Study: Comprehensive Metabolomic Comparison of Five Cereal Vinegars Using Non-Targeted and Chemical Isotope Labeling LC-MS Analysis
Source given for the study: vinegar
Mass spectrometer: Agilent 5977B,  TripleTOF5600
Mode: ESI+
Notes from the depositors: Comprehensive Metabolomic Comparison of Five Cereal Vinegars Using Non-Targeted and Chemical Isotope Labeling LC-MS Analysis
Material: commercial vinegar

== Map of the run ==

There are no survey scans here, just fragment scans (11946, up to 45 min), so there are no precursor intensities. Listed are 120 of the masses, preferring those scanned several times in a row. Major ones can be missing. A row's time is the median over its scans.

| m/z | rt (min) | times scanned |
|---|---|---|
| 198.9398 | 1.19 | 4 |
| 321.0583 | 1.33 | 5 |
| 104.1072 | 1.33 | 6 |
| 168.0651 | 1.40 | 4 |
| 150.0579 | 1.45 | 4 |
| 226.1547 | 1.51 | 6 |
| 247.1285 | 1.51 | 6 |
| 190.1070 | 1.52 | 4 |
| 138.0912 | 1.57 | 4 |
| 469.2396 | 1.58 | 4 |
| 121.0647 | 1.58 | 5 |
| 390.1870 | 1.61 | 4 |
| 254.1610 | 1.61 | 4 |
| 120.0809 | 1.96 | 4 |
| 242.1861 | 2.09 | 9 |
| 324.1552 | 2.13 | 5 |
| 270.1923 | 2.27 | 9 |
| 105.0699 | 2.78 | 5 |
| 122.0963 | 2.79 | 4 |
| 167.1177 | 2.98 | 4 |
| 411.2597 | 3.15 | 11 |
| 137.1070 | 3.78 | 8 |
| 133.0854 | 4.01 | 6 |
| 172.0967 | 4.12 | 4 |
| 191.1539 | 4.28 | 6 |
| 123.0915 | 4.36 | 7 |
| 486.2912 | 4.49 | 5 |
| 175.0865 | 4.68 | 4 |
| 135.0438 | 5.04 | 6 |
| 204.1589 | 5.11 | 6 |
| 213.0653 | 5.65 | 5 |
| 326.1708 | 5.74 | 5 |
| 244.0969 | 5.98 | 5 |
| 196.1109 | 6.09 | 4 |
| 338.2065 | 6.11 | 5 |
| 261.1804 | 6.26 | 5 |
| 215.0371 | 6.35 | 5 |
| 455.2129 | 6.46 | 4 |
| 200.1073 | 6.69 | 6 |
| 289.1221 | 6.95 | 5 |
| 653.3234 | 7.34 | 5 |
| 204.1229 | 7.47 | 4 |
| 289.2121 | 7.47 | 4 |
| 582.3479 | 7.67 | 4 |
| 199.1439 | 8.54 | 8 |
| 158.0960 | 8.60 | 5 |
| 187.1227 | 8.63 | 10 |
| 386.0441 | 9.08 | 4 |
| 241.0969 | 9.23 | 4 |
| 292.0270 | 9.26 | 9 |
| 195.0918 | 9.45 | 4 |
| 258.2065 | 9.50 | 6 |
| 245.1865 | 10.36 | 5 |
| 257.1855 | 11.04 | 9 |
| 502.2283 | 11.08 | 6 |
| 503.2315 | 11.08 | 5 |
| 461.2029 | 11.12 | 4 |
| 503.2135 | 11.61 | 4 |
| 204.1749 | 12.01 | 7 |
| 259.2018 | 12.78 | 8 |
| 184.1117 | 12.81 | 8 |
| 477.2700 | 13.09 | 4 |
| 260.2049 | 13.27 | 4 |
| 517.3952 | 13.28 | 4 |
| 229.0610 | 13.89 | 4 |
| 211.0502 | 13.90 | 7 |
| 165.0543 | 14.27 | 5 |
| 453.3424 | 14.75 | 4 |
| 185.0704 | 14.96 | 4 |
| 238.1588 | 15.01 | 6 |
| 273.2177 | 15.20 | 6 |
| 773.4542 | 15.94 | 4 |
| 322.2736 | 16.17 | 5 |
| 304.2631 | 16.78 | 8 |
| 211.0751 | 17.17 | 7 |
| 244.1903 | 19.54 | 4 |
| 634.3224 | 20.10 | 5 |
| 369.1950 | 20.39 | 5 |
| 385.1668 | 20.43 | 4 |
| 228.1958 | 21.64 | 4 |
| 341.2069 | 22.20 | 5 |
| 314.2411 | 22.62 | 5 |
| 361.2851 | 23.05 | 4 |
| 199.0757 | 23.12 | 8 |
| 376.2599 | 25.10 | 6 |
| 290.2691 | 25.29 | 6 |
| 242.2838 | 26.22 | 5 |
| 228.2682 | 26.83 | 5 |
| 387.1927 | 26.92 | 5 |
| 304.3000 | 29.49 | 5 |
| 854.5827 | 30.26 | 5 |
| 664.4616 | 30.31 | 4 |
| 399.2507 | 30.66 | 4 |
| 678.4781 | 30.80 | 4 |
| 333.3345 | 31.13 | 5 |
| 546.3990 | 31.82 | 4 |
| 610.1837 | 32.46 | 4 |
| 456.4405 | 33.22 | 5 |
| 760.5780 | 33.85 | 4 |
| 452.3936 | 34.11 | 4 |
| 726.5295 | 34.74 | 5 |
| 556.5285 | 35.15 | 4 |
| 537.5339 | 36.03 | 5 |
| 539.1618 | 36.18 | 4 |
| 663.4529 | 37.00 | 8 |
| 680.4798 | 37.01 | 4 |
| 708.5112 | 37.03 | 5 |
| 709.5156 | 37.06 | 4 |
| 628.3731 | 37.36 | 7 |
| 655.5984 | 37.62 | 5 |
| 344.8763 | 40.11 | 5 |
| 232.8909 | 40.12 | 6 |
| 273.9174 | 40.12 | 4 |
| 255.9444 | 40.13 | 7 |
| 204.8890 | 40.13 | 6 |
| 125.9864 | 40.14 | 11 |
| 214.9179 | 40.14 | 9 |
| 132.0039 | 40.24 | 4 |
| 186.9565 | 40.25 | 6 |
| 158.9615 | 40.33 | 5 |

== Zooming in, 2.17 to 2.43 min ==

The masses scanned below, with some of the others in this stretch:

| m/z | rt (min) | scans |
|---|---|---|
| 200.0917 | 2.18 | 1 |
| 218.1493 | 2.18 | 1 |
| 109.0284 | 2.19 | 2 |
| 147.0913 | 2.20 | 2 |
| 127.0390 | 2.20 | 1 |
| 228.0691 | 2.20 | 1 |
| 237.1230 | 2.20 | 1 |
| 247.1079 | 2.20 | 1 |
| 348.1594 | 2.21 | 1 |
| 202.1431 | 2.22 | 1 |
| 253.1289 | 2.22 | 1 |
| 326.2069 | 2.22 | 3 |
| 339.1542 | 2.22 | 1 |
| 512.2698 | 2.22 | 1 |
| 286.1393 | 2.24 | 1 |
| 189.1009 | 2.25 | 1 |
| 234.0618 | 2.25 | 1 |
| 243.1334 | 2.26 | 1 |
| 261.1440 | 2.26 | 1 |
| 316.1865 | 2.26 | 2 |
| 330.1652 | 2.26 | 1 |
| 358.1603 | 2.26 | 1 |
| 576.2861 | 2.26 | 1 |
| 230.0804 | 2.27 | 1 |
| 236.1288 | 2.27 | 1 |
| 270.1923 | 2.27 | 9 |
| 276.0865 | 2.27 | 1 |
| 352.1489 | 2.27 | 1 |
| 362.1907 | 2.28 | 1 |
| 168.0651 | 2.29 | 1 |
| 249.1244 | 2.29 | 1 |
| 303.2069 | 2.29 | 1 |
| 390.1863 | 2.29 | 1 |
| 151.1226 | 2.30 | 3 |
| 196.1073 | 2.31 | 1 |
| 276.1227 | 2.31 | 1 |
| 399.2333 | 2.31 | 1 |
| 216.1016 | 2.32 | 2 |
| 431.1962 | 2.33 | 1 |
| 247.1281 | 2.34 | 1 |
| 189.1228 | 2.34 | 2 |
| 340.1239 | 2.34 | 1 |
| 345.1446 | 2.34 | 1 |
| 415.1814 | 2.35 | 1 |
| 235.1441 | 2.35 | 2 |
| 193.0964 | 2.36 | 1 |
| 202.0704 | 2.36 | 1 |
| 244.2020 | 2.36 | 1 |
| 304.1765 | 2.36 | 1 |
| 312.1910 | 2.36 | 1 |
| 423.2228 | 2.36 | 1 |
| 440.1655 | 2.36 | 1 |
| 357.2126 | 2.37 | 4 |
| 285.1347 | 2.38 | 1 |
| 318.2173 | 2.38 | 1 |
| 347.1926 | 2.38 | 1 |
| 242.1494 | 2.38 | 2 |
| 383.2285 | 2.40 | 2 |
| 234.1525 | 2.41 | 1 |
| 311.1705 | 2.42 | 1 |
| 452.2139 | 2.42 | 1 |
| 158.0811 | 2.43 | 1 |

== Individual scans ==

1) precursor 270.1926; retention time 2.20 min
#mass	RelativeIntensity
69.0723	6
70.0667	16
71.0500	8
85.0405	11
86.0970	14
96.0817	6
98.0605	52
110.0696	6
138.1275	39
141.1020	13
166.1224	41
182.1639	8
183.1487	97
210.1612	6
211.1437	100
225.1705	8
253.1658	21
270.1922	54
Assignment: C12H24N5O2+; most likely C12H23N5O2 as [M+H]+. No structure assigned.
Assigned peaks: m/z 71.0500 C4H7O+ | m/z 85.0405 C3H5N2O+ | m/z 86.0970 C5H12N+ | m/z 96.0817 C6H10N+ | m/z 98.0605 C5H8NO+ | m/z 138.1275 C9H16N+ | m/z 141.1020 C7H13N2O+ | m/z 166.1224 C10H16NO+ | m/z 183.1487 C10H19N2O+ (C2H5N3O lost) | m/z 210.1612 C11H20N3O+ (CH4N2O lost) | m/z 211.1437 C11H19N2O2+ (CH5N3 lost) | m/z 225.1705 C11H21N4O+ (CH3NO lost) | m/z 253.1658 C12H21N4O2+ (NH3 lost) | m/z 270.1922 C12H24N5O2+ precursor
Chance of each structure for C12H23N5O2 [M+H]+: cyclo(L-Leu-Arg), CC(C)CC1NC(=O)C(CCCNC(=N)N)NC1=O: 44% | CCC(C)C1NC(=O)C(CCCNC(=N)N)NC1=O (in silico): 7% | other: 49%

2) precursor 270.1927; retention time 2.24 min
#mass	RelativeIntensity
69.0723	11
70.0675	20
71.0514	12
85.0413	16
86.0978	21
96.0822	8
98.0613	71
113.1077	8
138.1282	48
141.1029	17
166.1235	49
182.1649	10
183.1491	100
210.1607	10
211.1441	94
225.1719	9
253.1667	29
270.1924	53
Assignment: C12H24N5O2+; most likely C12H23N5O2 as [M+H]+. No structure assigned.
Assigned peaks: m/z 86.0978 C5H12N+ | m/z 98.0613 C5H8NO+ | m/z 113.1077 C6H13N2+ | m/z 138.1282 C9H16N+ | m/z 141.1029 C7H13N2O+ | m/z 166.1235 C10H16NO+ | m/z 182.1649 C10H20N3+ (C2H4N2O2 lost) | m/z 183.1491 C10H19N2O+ (C2H5N3O lost) | m/z 210.1607 C11H20N3O+ (CH4N2O lost) | m/z 211.1441 C11H19N2O2+ (CH5N3 lost) | m/z 225.1719 C11H21N4O+ (CH3NO lost) | m/z 253.1667 C12H21N4O2+ (NH3 lost) | m/z 270.1924 C12H24N5O2+ precursor
Chance of each structure for C12H23N5O2 [M+H]+: cyclo(L-Leu-Arg), CC(C)CC1NC(=O)C(CCCNC(=N)N)NC1=O: 44% | CCC(C)C1NC(=O)C(CCCNC(=N)N)NC1=O (in silico): 7% | other: 49%

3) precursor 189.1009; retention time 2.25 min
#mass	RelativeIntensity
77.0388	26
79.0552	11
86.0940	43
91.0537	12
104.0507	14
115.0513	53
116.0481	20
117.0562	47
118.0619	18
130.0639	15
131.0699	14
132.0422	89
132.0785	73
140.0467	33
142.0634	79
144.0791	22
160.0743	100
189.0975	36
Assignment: Best ion formula, uncertain: C11H13N2O+. This scan alone may not settle the call. Some main peaks are unassigned, so the spectrum may be mixed.

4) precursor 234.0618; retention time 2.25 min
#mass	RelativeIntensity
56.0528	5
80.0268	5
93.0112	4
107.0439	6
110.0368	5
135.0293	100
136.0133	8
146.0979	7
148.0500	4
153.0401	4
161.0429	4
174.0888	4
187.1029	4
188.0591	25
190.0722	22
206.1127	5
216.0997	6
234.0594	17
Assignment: Precursor loses CO2 to 190.0722. Low-mass fragments fit 146.0979 C10H12N+. Formula candidates: C9H16NO2S2+ 0.23; C8H12NO7+ 0.20. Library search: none.

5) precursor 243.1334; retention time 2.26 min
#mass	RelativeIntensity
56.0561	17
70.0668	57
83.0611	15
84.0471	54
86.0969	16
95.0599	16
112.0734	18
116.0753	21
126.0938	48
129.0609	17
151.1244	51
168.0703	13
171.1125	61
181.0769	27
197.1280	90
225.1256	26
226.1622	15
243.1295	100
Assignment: Precursor loses CH2O2 to 197.1280. Low-mass fragments fit 151.1244 C9H15N2+, 86.0969 C5H12N+, 83.0611 C4H7N2+. Commonly read as 86.0969 (leucine or isoleucine immonium), though other structures fit. No confident formula. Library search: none.

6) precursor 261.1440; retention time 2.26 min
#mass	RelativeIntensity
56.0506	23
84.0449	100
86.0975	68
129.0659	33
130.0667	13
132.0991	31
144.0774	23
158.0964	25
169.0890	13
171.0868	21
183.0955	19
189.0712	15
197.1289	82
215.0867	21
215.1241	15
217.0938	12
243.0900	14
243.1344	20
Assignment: C11H21N2O5+; most likely C11H20N2O5 as [M+H]+. No structure assigned. Class: Carboxylic acids and derivatives.
Assigned peaks: m/z 56.0506 C3H6N+ | m/z 84.0449 C4H6NO+ | m/z 86.0975 C5H12N+ | m/z 129.0659 C5H9N2O2+ | m/z 197.1289 C10H17N2O2+ (CH2O2 + H2O lost) | m/z 243.1344 C11H19N2O4+ (H2O lost)

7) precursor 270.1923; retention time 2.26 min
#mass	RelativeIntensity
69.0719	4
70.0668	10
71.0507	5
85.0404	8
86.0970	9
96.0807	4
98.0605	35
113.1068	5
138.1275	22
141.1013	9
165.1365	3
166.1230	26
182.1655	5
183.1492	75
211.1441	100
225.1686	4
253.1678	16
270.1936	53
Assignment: C12H24N5O2+; most likely C12H23N5O2 as [M+H]+. No structure assigned. Class: Carboxylic acids and derivatives.
Assigned peaks: m/z 85.0404 C3H5N2O+ | m/z 86.0970 C5H12N+ | m/z 98.0605 C5H8NO+ | m/z 113.1068 C6H13N2+ | m/z 138.1275 C9H16N+ | m/z 166.1230 C10H16NO+ | m/z 182.1655 C10H20N3+ (C2H4N2O2 lost) | m/z 183.1492 C10H19N2O+ (C2H5N3O lost) | m/z 211.1441 C11H19N2O2+ (CH5N3 lost) | m/z 253.1678 C12H21N4O2+ (NH3 lost) | m/z 270.1936 C12H24N5O2+ precursor
Chance of each structure for C12H23N5O2 [M+H]+: cyclo(L-Leu-Arg), CC(C)CC1NC(=O)C(CCCNC(=N)N)NC1=O: 44% | CCC(C)C1NC(=O)C(CCCNC(=N)N)NC1=O (in silico): 7% | other: 49%

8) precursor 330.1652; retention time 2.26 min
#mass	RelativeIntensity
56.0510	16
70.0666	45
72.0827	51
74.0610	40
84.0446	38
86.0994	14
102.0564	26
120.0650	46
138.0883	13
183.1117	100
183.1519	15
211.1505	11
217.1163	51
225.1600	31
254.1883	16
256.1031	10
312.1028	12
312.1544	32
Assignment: The ion is C14H24N3O6+. This scan alone may not settle the call.

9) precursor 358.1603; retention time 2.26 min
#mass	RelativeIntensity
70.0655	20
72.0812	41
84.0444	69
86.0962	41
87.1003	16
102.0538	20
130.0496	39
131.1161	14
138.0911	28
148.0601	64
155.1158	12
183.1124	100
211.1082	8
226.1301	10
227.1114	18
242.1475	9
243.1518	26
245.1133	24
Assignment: C15H24N3O7+; most likely C15H23N3O7 as [M+H]+. No structure assigned.
Assigned peaks: m/z 70.0655 C4H8N+ | m/z 72.0812 C4H10N+ | m/z 84.0444 C4H6NO+ | m/z 86.0962 C5H12N+ | m/z 130.0496 C5H8NO3+ | m/z 138.0911 C8H12NO+ | m/z 148.0601 C5H10NO4+ | m/z 183.1124 C9H15N2O2+ | m/z 211.1082 C10H15N2O3+ | m/z 226.1301 C8H20NO6+ | m/z 245.1133 C10H17N2O5+

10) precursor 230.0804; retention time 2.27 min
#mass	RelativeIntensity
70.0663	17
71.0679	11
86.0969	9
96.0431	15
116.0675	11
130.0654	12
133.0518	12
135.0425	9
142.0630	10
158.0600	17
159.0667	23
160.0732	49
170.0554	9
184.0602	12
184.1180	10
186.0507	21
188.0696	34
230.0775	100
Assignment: Precursor loses C2H2O to 188.0696. Low-mass fragments fit 130.0654 C9H8N+, 86.0969 C5H12N+, 70.0663 C4H8N+. Commonly read as 130.0654 (indole methylene), 86.0969 (leucine or isoleucine immonium), 70.0663 (proline immonium), though other structures fit. No confident formula. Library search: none.

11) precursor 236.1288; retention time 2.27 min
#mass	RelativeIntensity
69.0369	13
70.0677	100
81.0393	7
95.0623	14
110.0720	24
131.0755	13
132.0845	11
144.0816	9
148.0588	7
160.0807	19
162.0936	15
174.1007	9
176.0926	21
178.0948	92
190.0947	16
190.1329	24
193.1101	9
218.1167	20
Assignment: Low-mass fragments fit 144.0816 C10H10N+. No confident formula. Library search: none.

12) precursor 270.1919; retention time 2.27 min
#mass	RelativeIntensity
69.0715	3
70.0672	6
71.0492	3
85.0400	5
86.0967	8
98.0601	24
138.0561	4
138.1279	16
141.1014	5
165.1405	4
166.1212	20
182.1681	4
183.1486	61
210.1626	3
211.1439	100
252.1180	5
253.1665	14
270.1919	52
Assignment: C12H24N5O2+; most likely C12H23N5O2 as [M+H]+. No structure assigned.
Assigned peaks: m/z 85.0400 C3H5N2O+ | m/z 86.0967 C5H12N+ | m/z 98.0601 C5H8NO+ | m/z 138.1279 C9H16N+ | m/z 166.1212 C8H14N4+• | m/z 211.1439 C11H19N2O2+ (CH5N3 lost) | m/z 253.1665 C12H21N4O2+ (NH3 lost) | m/z 270.1919 C12H24N5O2+ precursor
Chance of each structure for C12H23N5O2 [M+H]+: cyclo(L-Leu-Arg), CC(C)CC1NC(=O)C(CCCNC(=N)N)NC1=O: 44% | CCC(C)C1NC(=O)C(CCCNC(=N)N)NC1=O (in silico): 7% | other: 49%

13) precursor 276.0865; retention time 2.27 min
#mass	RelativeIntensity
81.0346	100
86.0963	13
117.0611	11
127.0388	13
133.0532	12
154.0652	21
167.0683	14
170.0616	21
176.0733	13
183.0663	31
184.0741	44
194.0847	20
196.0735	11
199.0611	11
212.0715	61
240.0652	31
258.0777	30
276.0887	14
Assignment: Formula C14H13NO5 ([M+H]+), rings plus double bonds: 9. No structure assigned.
Assigned peaks: m/z 81.0346 C5H5O+ | m/z 127.0388 C6H7O3+ | m/z 133.0532 C8H7NO+• | m/z 154.0652 C11H8N+ | m/z 170.0616 C11H8NO+ | m/z 183.0663 C9H11O4+ (C5H3NO lost) | m/z 196.0735 C10H12O4+• | m/z 199.0611 C9H11O5+ (C5H3N lost) | m/z 212.0715 C13H10NO2+ (CH2O2 + H2O lost) | m/z 240.0652 C14H10NO3+ (2 H2O lost) | m/z 258.0777 C14H12NO4+ (H2O lost) | m/z 276.0887 C14H14NO5+ precursor

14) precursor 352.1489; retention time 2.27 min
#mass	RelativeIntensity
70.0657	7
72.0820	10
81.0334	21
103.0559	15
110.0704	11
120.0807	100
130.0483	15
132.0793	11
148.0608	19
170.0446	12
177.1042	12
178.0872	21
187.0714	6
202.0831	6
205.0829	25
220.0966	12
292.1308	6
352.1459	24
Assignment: C16H22N3O6+; most likely C16H21N3O6 as [M+H]+. No structure assigned.
Assigned peaks: m/z 70.0657 C4H8N+ | m/z 72.0820 C4H10N+ | m/z 81.0334 C5H5O+ | m/z 110.0704 C5H8N3+ | m/z 120.0807 C8H10N+ | m/z 148.0608 C5H10NO4+ | m/z 170.0446 C7H8NO4+ | m/z 178.0872 C10H12NO2+ | m/z 187.0714 C7H11N2O4+ | m/z 202.0831 C7H12N3O4+ | m/z 205.0829 C7H13N2O5+ | m/z 220.0966 C12H14NO3+ | m/z 292.1308 C14H18N3O4+ (C2H4O2 lost)
Chance of each structure for C16H21N3O6 [M+H]+: Phe-Gly-Glu, NC(Cc1ccccc1)C(=O)NCC(=O)NC(CCC(=O)O)C(=O)O: 38% | Gly-Phe-Glu, NCC(=O)NC(Cc1ccccc1)C(=O)NC(CCC(=O)O)C(=O)O: 7% | Phe-Glu-Gly, NC(Cc1ccccc1)C(=O)NC(CCC(=O)O)C(=O)NCC(=O)O: 6% | other: 49%

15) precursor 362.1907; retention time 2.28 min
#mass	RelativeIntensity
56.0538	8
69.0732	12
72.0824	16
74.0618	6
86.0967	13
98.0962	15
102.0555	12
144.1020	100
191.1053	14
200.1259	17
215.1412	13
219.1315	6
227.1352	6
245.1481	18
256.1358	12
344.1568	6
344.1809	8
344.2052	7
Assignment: C15H28N3O7+; most likely C15H27N3O7 as [M+H]+. No structure assigned.
Assigned peaks: m/z 86.0967 C5H12N+ | m/z 98.0962 C6H12N+ | m/z 102.0555 C4H8NO2+ | m/z 144.1020 C7H14NO2+ | m/z 191.1053 C10H13N3O+• | m/z 215.1412 C13H17N3+• | m/z 344.1809 C15H26N3O6+ (H2O lost)

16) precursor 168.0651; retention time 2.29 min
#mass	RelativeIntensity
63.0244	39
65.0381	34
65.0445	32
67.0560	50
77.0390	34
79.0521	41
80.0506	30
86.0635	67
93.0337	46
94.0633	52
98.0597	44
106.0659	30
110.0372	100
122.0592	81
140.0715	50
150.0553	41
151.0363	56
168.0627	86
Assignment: Precursor loses H2O to 150.0553, CO to 140.0715, CH2O2 to 122.0592, C2H5NO2 to 93.0337. Low-mass fragments fit 140.0715 C7H10NO2+, 106.0659 C7H8N+, 80.0506 C5H6N+, 77.0390 C6H5+, 65.0381 C5H5+. No confident formula. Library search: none.

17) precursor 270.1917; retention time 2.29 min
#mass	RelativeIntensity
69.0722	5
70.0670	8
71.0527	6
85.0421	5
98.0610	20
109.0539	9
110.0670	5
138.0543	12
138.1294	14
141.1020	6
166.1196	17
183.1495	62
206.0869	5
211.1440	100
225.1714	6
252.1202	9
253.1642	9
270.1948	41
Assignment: No confident formula. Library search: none.

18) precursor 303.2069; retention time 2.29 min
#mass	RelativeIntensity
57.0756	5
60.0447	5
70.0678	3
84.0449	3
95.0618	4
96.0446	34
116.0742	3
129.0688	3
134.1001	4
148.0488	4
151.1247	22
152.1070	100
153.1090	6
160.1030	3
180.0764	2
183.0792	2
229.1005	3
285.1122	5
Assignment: Possibly a dimer of the ion at 152.1070. Formula candidates: C18H27N2O2+ 0.20. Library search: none.

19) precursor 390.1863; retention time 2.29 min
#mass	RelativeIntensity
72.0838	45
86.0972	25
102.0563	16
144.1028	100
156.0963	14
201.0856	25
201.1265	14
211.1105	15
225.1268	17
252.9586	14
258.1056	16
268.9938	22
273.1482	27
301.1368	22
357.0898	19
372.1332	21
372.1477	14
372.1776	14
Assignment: Precursor loses H2O to 372.1776. Low-mass fragments fit 144.1028 C7H14NO2+, 102.0563 C4H8NO2+, 86.0972 C5H12N+. Commonly read as 86.0972 (leucine or isoleucine immonium), though other structures fit. No confident formula. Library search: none.

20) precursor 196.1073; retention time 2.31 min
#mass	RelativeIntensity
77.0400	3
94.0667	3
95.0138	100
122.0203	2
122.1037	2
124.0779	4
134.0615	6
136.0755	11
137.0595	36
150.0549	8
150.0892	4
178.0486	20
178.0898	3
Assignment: Low-mass fragments fit 95.0138 C5H3O2+. Formula candidates: C9H14N3O2+ 0.37. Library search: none.

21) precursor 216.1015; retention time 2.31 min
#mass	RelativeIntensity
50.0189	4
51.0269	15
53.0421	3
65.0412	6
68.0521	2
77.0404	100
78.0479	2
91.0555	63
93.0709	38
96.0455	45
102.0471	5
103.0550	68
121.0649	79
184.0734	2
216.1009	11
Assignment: The ion is C13H14NO2+.
Assigned peaks: m/z 91.0555 C7H7+ | m/z 93.0709 C7H9+ | m/z 96.0455 C5H6NO+ | m/z 103.0550 C8H7+ | m/z 121.0649 C8H9O+ (C5H5NO lost) | m/z 216.1009 C13H14NO2+ precursor

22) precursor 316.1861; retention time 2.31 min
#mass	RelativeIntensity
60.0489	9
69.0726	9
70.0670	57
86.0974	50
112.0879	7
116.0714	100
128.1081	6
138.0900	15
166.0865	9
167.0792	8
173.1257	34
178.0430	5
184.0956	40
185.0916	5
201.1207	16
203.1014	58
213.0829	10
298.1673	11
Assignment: The ion is C14H26N3O5+. This scan alone may not settle the call.

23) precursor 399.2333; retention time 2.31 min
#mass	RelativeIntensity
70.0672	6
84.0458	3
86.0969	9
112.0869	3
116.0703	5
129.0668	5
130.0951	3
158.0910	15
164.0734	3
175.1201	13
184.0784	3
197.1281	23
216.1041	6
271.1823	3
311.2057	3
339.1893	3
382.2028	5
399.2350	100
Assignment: C17H31N6O5+; most likely C17H30N6O5 as [M+H]+. No structure assigned. Class: Polypeptides.
Assigned peaks: m/z 86.0969 C5H12N+ | m/z 112.0869 C5H10N3+ | m/z 116.0703 C5H10NO2+ | m/z 129.0668 C5H9N2O2+ | m/z 175.1201 C6H15N4O2+ | m/z 197.1281 C10H17N2O2+ | m/z 311.2057 C10H27N6O5+ (C7H4 lost) | m/z 339.1893 C15H25N5O4+• | m/z 399.2350 C17H31N6O5+ precursor
Chance of each structure for C17H30N6O5 [M+H]+: CC(C)CC(NC(=O)C1CCC(=O)N1)C(=O)NC(CCCN=C(N)N)C(=O)O: 45% | Pyroglutamylisoleucylarginine, CCC(C)C(NC(=O)C1CCC(=O)N1)C(=O)NC(CCCN=C(N)N)C(=O)O: 12% | other: 43%

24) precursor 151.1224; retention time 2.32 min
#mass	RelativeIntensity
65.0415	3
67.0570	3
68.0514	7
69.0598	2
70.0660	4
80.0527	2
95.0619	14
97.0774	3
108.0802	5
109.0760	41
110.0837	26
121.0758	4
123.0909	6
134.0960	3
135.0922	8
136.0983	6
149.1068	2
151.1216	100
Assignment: Precursor loses C2H4 to 123.0909, C3H6 to 109.0760. Low-mass fragments fit 121.0758 C7H9N2+, 109.0760 C6H9N2+, 97.0774 C5H9N2+, 70.0660 C4H8N+. No confident formula. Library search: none.

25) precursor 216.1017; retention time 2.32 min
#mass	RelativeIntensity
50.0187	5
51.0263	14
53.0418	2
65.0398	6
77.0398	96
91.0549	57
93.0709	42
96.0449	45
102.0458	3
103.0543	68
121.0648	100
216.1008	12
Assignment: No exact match. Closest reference: Ritodrine, CC(NCCc1ccc(O)cc1)C(O)c1ccc(O)cc1 ([M+H-H2O]+ 270.1489), shifted by -54.0470 (-C4H6). That gives C13H14NO2+. The link is tentative.
Assigned peaks: m/z 65.0398 C5H5+ | m/z 77.0398 C6H5+ | m/z 91.0549 C7H7+ | m/z 93.0709 C7H9+ | m/z 96.0449 C5H6NO+ | m/z 103.0543 C8H7+ | m/z 121.0648 C8H9O+ (C5H5NO lost) | m/z 216.1008 C13H14NO2+ precursor

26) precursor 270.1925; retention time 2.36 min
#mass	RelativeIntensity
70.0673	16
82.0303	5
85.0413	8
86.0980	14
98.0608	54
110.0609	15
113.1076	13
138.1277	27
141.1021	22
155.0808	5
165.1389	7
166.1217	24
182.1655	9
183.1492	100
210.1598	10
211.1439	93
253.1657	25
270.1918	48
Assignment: C12H24N5O2+; most likely C12H23N5O2 as [M+H]+. No structure assigned. Class: Carboxylic acids and derivatives.
Assigned peaks: m/z 98.0608 C5H8NO+ | m/z 110.0609 C6H8NO+ | m/z 113.1076 C6H13N2+ | m/z 138.1277 C9H16N+ | m/z 141.1021 C7H13N2O+ | m/z 165.1389 C10H17N2+ | m/z 166.1217 C8H14N4+• | m/z 182.1655 C10H20N3+ (C2H4N2O2 lost) | m/z 183.1492 C10H19N2O+ (C2H5N3O lost) | m/z 210.1598 C11H20N3O+ (CH4N2O lost) | m/z 211.1439 C11H19N2O2+ (CH5N3 lost) | m/z 253.1657 C12H21N4O2+ (NH3 lost) | m/z 270.1918 C12H24N5O2+ precursor
Chance of each structure for C12H23N5O2 [M+H]+: cyclo(L-Leu-Arg), CC(C)CC1NC(=O)C(CCCNC(=N)N)NC1=O: 44% | CCC(C)C1NC(=O)C(CCCNC(=N)N)NC1=O (in silico): 7% | other: 49%

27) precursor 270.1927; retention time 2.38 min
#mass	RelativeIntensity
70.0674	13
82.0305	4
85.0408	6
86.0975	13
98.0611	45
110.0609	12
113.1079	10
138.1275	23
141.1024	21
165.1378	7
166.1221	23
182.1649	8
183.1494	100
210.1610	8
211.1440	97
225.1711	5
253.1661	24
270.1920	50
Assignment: C12H24N5O2+; most likely C12H23N5O2 as [M+H]+. No structure assigned. Class: Carboxylic acids and derivatives.
Assigned peaks: m/z 85.0408 C3H5N2O+ | m/z 86.0975 C5H12N+ | m/z 98.0611 C5H8NO+ | m/z 110.0609 C6H8NO+ | m/z 113.1079 C6H13N2+ | m/z 138.1275 C9H16N+ | m/z 141.1024 C7H13N2O+ | m/z 165.1378 C10H17N2+ | m/z 166.1221 C10H16NO+ | m/z 182.1649 C10H20N3+ (C2H4N2O2 lost) | m/z 183.1494 C10H19N2O+ (C2H5N3O lost) | m/z 210.1610 C11H20N3O+ (CH4N2O lost) | m/z 211.1440 C11H19N2O2+ (CH5N3 lost) | m/z 225.1711 C11H21N4O+ (CH3NO lost) | m/z 253.1661 C12H21N4O2+ (NH3 lost) | m/z 270.1920 C12H24N5O2+ precursor
Chance of each structure for C12H23N5O2 [M+H]+: cyclo(L-Leu-Arg), CC(C)CC1NC(=O)C(CCCNC(=N)N)NC1=O: 44% | CCC(C)C1NC(=O)C(CCCNC(=N)N)NC1=O (in silico): 7% | other: 49%

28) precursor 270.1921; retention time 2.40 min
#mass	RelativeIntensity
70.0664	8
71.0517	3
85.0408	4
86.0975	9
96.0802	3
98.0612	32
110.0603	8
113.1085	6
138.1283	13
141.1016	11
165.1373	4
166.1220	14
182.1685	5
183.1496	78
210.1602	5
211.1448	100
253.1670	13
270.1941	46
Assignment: C12H24N5O2+; most likely C12H23N5O2 as [M+H]+. No structure assigned. Class: Carboxylic acids and derivatives.
Assigned peaks: m/z 70.0664 C4H8N+ | m/z 85.0408 C3H5N2O+ | m/z 86.0975 C5H12N+ | m/z 98.0612 C5H8NO+ | m/z 110.0603 C6H8NO+ | m/z 113.1085 C6H13N2+ | m/z 138.1283 C9H16N+ | m/z 183.1496 C10H19N2O+ (C2H5N3O lost) | m/z 210.1602 C11H20N3O+ (CH4N2O lost) | m/z 211.1448 C11H19N2O2+ (CH5N3 lost) | m/z 253.1670 C12H21N4O2+ (NH3 lost) | m/z 270.1941 C12H24N5O2+ precursor
Chance of each structure for C12H23N5O2 [M+H]+: cyclo(L-Leu-Arg), CC(C)CC1NC(=O)C(CCCNC(=N)N)NC1=O: 44% | CCC(C)C1NC(=O)C(CCCNC(=N)N)NC1=O (in silico): 7% | other: 49%

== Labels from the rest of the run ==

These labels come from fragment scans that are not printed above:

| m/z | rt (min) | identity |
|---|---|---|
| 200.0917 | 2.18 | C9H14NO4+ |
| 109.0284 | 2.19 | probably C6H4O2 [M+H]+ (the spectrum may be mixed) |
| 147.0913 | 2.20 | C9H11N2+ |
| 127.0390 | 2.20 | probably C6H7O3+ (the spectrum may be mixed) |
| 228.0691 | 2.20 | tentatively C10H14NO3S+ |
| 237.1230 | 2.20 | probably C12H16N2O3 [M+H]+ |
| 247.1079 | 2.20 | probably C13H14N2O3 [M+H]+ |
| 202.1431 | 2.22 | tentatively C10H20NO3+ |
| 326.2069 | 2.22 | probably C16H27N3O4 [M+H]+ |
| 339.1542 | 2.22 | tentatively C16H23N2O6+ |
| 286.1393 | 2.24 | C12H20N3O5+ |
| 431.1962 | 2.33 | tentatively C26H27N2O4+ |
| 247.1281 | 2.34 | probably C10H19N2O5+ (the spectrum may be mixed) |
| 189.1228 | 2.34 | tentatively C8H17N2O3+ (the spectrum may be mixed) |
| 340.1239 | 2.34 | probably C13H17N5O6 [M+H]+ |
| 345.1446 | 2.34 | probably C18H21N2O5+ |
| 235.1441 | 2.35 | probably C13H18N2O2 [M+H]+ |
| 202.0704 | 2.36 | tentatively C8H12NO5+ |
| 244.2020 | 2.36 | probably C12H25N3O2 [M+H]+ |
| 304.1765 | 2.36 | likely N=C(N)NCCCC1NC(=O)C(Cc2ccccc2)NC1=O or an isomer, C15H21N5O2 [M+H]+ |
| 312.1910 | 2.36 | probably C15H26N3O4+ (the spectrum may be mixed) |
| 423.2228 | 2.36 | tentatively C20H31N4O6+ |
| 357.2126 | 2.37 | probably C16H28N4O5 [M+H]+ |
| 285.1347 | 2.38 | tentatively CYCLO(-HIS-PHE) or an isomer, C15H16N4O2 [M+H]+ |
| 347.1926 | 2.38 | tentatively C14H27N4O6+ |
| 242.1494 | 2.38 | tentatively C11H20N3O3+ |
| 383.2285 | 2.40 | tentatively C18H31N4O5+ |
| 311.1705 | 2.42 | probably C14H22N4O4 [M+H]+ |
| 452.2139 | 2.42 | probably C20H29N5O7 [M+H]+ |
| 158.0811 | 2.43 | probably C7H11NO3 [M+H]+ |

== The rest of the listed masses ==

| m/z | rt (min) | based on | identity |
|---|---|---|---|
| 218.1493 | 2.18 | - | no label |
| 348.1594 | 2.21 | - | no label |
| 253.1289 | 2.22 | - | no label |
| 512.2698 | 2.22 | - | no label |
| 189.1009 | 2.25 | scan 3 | tentatively C11H13N2O+ (the spectrum may be mixed) |
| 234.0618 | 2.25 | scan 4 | no label |
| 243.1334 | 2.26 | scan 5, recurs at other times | no label (perhaps background, or a peak's tail) |
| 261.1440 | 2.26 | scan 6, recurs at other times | probably C11H20N2O5 [M+H]+ (perhaps background, or a peak's tail) |
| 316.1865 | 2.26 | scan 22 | probably C14H26N3O5+ |
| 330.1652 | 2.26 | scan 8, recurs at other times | probably C14H24N3O6+ (perhaps background, or a peak's tail) |
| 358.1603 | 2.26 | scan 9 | probably C15H23N3O7 [M+H]+ |
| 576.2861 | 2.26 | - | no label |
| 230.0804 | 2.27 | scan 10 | no label |
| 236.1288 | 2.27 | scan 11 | no label |
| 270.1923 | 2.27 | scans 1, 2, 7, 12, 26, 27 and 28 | probably C12H23N5O2 [M+H]+ |
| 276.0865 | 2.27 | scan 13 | probably C14H13NO5 [M+H]+ |
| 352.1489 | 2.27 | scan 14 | probably C16H21N3O6 [M+H]+ |
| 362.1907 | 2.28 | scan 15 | probably C15H27N3O7 [M+H]+ |
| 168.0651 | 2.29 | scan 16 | no label |
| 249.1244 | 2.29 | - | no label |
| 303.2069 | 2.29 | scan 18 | no label |
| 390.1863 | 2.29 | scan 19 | no label |
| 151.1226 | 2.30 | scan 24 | no label |
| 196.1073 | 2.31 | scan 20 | no label |
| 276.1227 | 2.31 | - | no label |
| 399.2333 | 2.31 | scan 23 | probably C17H30N6O5 [M+H]+ |
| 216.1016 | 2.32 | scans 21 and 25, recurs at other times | C13H14NO2+ (perhaps background, or a peak's tail) |
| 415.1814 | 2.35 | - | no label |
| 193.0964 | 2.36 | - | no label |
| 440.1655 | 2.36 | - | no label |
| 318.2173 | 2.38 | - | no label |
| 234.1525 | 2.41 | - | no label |